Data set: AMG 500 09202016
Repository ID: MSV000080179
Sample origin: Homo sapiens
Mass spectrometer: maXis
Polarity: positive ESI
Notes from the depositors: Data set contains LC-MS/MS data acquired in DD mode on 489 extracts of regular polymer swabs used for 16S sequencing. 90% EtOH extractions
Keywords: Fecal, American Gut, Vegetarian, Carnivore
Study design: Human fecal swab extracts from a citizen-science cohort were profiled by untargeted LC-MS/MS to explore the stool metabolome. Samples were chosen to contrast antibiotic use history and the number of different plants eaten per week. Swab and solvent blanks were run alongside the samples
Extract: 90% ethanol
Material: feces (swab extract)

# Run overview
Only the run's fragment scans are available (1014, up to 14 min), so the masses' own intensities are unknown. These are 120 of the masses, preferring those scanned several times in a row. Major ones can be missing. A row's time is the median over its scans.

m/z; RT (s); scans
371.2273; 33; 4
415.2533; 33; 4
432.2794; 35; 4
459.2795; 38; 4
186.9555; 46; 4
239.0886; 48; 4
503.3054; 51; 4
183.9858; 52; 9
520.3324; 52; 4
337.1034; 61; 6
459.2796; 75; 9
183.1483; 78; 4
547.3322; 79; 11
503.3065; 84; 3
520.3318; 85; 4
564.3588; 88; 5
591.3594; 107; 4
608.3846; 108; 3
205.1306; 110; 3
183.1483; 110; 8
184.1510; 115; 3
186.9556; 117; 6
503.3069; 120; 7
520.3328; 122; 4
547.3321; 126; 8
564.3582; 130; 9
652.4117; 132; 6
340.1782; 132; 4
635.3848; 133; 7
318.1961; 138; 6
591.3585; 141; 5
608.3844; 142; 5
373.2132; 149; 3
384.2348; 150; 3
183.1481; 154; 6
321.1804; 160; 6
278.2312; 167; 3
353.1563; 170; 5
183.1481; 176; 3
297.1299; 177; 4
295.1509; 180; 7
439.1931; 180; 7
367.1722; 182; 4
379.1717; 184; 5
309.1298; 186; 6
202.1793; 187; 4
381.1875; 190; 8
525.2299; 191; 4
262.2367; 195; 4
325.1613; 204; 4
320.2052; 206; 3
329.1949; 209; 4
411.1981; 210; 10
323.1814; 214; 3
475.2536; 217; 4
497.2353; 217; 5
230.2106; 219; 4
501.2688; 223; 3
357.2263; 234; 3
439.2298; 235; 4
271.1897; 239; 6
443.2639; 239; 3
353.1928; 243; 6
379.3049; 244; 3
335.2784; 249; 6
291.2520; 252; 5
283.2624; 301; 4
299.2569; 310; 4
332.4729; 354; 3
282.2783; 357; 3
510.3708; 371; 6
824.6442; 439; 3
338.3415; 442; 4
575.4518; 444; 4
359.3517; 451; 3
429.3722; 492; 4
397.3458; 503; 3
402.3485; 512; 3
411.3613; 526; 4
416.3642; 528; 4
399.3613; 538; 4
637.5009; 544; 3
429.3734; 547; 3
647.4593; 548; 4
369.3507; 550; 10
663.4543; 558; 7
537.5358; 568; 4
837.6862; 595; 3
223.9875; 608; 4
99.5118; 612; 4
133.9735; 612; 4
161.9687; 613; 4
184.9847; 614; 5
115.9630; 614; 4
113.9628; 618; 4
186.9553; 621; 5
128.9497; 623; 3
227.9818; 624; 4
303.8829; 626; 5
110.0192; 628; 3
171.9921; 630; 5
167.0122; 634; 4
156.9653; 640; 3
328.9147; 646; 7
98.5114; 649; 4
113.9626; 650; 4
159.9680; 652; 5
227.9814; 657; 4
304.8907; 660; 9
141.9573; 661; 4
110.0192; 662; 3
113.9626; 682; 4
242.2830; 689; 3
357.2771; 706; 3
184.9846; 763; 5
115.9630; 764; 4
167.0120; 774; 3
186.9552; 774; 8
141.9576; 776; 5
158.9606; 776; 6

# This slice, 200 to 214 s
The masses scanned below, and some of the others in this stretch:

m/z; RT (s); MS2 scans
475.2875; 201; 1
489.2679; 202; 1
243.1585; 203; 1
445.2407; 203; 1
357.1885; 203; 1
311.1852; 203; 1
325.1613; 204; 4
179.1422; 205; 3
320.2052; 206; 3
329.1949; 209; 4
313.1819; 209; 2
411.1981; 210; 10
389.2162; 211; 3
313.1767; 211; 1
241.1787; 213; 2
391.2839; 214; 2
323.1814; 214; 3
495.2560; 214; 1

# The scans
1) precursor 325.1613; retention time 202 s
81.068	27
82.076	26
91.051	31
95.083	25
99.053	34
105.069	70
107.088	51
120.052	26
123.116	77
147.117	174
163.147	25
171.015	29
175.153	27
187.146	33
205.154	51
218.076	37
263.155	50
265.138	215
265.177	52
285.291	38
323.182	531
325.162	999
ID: Tentative composition C15H26NaO6+. A better scan would help confirm this.
Peaks: 325.162 = C15H26NaO6+ precursor; 265.138 = C13H22NaO4+ (loss of C2H4O2); 205.154 = C12H22NaO+ (loss of C3H4O5); 187.146 = C14H19+; 163.147 = C12H19+ (loss of C3H7NaO6); 147.117 = C11H15+; 123.116 = C9H15+; 105.069 = C8H9+

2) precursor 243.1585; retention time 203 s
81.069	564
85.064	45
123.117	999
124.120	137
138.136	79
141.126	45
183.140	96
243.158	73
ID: C13H23O4+; most likely C13H22O4 as [M+H]+. No structure assigned. A better scan would help confirm this.
Peaks: 243.158 = C13H23O4+ precursor; 141.126 = C9H17O+ (loss of C4H6O3); 123.117 = C9H15+ (loss of C4H8O4); 85.064 = C5H9O+ (loss of C8H14O3); 81.069 = C6H9+ (loss of C7H14O4)

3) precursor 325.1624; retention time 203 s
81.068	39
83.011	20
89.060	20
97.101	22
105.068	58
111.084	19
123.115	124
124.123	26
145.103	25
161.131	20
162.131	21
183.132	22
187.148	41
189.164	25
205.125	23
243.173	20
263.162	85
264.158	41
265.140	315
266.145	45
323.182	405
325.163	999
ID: Precursor loses C2H4O2 to 265.140. By mass alone: 161.131 C12H17+, 97.101 C7H13+. Formula: undetermined. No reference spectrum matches.

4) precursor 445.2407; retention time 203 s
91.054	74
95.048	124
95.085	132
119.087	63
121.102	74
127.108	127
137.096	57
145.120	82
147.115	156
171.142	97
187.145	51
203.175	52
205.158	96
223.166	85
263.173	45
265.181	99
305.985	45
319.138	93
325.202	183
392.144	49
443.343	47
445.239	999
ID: The ion is C20H38NaO9+. A better scan would help confirm this.

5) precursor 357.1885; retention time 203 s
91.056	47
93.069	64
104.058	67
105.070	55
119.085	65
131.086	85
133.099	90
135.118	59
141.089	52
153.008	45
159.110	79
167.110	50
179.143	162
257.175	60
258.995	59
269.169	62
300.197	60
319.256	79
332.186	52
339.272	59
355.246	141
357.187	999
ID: Tentative composition C18H29O7+. A better scan would help confirm this.

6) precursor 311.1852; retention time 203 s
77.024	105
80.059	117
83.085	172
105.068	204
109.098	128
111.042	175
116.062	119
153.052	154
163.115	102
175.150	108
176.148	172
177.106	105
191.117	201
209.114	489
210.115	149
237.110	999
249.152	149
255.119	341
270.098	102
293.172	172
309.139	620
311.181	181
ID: Tentative composition C17H27O5+. A better scan would help confirm this. Much of the strong signal is not assigned to this ion.

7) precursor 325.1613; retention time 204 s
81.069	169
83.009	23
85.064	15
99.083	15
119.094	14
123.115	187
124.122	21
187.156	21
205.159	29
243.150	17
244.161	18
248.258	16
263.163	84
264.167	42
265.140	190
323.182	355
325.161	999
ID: Tentative composition C15H26NaO6+. A better scan would help confirm this.
Peaks: 325.161 = C15H26NaO6+ precursor; 123.115 = C9H15+; 85.064 = C5H9O+; 83.009 = C2H4NaO2+; 81.069 = C6H9+

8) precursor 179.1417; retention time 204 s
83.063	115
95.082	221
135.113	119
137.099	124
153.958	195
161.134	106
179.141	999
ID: Tentative composition C12H19O+. Possibly formed in the source.

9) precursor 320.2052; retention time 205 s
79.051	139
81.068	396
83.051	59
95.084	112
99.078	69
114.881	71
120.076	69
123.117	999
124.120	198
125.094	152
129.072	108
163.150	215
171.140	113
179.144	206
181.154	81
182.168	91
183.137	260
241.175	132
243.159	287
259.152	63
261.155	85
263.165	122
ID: Tentative composition C15H30NO6+. A better scan would help confirm this.

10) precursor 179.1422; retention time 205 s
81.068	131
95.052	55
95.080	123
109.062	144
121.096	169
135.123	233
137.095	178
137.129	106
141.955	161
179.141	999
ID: Tentative composition C12H19O+.

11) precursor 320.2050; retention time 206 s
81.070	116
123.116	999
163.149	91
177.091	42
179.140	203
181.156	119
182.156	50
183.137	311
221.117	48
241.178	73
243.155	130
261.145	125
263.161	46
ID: Tentative composition C15H30NO6+. A better scan would help confirm this.
Peaks: 241.178 = C14H25O3+ (loss of CH5NO3); 221.117 = C13H17O3+; 183.137 = C11H19O2+ (loss of C4H11NO4); 123.116 = C9H15+ (loss of C6H15NO6); 81.070 = C6H9+

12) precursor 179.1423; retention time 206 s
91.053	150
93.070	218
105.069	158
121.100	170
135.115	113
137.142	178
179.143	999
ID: C12H19O+; most likely C12H18O as [M+H]+. No structure assigned.
Chance of each structure for C12H18O [M+H]+: 7-Methyl-octahydro-1,4-methano-naphthalen-6-one, CC1CC2C3CCC(C3)C2CC1=O (20%); 1-(3,5,5-trimethylcyclohex-2-en-1-ylidene)propan-2-one, CC(=O)C=C1C=C(C)CC(C)(C)C1 (7%); 5-methyl-4-(3-methylbut-2-enyl)cyclohex-2-en-1-one, CC(C)=CCC1C=CC(=O)CC1C (4%); not listed (69%)
Peaks: 179.143 = C12H19O+ precursor; 121.100 = C9H13+ (loss of C3H6O); 105.069 = C8H9+ (loss of C4H10O); 93.070 = C7H9+ (loss of C5H10O); 91.053 = C7H7+ (loss of C5H12O)

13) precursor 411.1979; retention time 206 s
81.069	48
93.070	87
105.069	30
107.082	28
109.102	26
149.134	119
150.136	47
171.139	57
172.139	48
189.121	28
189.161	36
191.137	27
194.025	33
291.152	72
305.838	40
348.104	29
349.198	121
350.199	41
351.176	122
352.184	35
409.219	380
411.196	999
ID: C19H32NaO8+; most likely C19H32O8 as [M+Na]+. No structure assigned.

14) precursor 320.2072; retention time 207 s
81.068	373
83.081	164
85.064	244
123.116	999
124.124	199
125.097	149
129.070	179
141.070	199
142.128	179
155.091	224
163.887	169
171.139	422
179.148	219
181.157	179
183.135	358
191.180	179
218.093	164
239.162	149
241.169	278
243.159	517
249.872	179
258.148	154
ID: Tentative composition C15H30NO6+. A better scan would help confirm this.

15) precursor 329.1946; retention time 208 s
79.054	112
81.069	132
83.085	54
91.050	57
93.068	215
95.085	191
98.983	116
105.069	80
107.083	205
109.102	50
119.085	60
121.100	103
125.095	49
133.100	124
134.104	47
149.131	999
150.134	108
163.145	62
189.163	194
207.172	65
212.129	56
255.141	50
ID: C17H29O6+; most likely C17H28O6 as [M+H]+. No structure assigned.
Peaks: 207.172 = C14H23O+ (loss of C3H6O5); 189.163 = C14H21+ (loss of C3H8O6); 149.131 = C11H17+ (loss of C6H12O6); 133.100 = C10H13+ (loss of C7H16O6); 125.095 = C8H13O+; 121.100 = C9H13+; 119.085 = C9H11+; 105.069 = C8H9+; 95.085 = C7H11+; 93.068 = C7H9+; 83.085 = C6H11+; 81.069 = C6H9+; 79.054 = C6H7+

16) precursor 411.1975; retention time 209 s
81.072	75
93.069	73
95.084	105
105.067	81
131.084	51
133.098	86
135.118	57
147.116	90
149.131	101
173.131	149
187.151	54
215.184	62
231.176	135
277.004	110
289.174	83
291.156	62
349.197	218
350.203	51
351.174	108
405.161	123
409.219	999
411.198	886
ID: The ion is C19H32NaO8+. A better scan would help confirm this.

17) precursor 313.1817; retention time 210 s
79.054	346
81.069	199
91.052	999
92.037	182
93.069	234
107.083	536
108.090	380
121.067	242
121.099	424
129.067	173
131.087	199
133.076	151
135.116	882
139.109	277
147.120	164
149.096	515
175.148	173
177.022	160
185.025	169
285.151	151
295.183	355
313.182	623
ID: By mass alone: 149.096 C10H13O+, 135.116 C10H15+, 93.069 C7H9+, 81.069 C6H9+, 79.054 C6H7+. Formula: undetermined. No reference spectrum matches.

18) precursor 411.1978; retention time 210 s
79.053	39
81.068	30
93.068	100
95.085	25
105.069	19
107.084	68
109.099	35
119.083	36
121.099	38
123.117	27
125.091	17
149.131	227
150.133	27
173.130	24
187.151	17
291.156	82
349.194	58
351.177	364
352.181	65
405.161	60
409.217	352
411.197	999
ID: C19H32NaO8+; most likely C19H32O8 as [M+Na]+. No structure assigned. Likely class: Carboxylic acids and derivatives.
Peaks: 411.197 = C19H32NaO8+ precursor; 349.194 = C18H30NaO5+ (loss of CH2O3); 173.130 = C13H17+; 149.131 = C11H17+; 123.117 = C9H15+; 121.099 = C9H13+; 107.084 = C8H11+; 105.069 = C8H9+; 95.085 = C7H11+; 93.068 = C7H9+; 81.068 = C6H9+; 79.053 = C6H7+

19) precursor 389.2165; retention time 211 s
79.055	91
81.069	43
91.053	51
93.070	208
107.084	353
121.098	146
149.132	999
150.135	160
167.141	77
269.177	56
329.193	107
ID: Comes out with scan 13, and the two masses fit one molecule, C19H32O8, as [M+Na]+ there and [M+H]+ here. So this ion is probably C19H33O8+.
Peaks: 329.193 = C17H29O6+ (loss of C2H4O2); 167.141 = C11H19O+; 149.132 = C11H17+; 107.084 = C8H11+; 93.070 = C7H9+; 91.053 = C7H7+; 81.069 = C6H9+

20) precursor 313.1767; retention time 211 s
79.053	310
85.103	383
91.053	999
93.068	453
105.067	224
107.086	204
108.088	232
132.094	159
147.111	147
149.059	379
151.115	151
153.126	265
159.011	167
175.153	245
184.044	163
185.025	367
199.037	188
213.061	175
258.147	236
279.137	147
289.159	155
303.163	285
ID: By mass alone: 147.111 C6H15N2O2+, 91.053 C7H7+, 79.053 C6H7+. Commonly read as 91.053 (benzyl or tropylium), though other structures fit. Formula: undetermined. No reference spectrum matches.

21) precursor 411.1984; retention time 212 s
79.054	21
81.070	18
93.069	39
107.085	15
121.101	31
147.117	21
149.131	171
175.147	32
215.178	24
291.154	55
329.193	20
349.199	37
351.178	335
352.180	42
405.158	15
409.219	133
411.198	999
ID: C19H32NaO8+; most likely C19H32O8 as [M+Na]+. No structure assigned.
Peaks: 411.198 = C19H32NaO8+ precursor; 351.178 = C19H27O6+; 329.193 = C17H29O6+ (loss of C2H3NaO2); 291.154 = C15H24NaO4+ (loss of C4H8O4); 215.178 = C16H23+; 175.147 = C13H19+; 149.131 = C11H17+; 121.101 = C9H13+; 107.085 = C8H11+; 93.069 = C7H9+; 81.070 = C6H9+; 79.054 = C6H7+

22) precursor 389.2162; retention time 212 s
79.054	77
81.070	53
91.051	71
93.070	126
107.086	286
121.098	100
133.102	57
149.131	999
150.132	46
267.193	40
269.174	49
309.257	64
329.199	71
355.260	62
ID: Elutes with scan 13, and together they fit one molecule, C19H32O8, as [M+Na]+ there and [M+H]+ here. The ion is then C19H33O8+.
Peaks: 269.174 = C15H25O4+ (loss of C4H8O4); 267.193 = C16H27O3+ (loss of C3H6O5); 149.131 = C11H17+; 107.086 = C8H11+; 93.070 = C7H9+; 81.070 = C6H9+; 79.054 = C6H7+

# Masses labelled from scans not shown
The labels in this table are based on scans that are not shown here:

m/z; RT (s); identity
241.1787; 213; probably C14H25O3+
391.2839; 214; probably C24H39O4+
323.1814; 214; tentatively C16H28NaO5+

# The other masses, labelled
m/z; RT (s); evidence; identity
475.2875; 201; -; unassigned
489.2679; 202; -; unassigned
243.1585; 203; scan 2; probably C13H22O4 [M+H]+
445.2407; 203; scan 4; probably C20H38NaO9+
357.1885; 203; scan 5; tentatively C18H29O7+
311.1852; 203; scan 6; tentatively C17H27O5+ (the spectrum may be mixed)
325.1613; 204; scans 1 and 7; tentatively C15H26NaO6+
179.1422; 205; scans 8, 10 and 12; probably C12H18O [M+H]+
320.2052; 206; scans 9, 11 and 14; tentatively C15H30NO6+
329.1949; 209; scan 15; probably C17H28O6 [M+H]+
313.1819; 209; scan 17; unassigned
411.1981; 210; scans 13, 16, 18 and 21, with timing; probably [M+Na]+ of the molecule that gives 389.2162 (C19H32O8)
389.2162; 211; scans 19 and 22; probably C19H32O8 [M+H]+
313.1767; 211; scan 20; unassigned
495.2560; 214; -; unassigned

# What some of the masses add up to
- At 211 s, 2 masses probably come from one molecule, C19H32O8: 389.2162 [M+H]+ and 411.1981 [M+Na]+.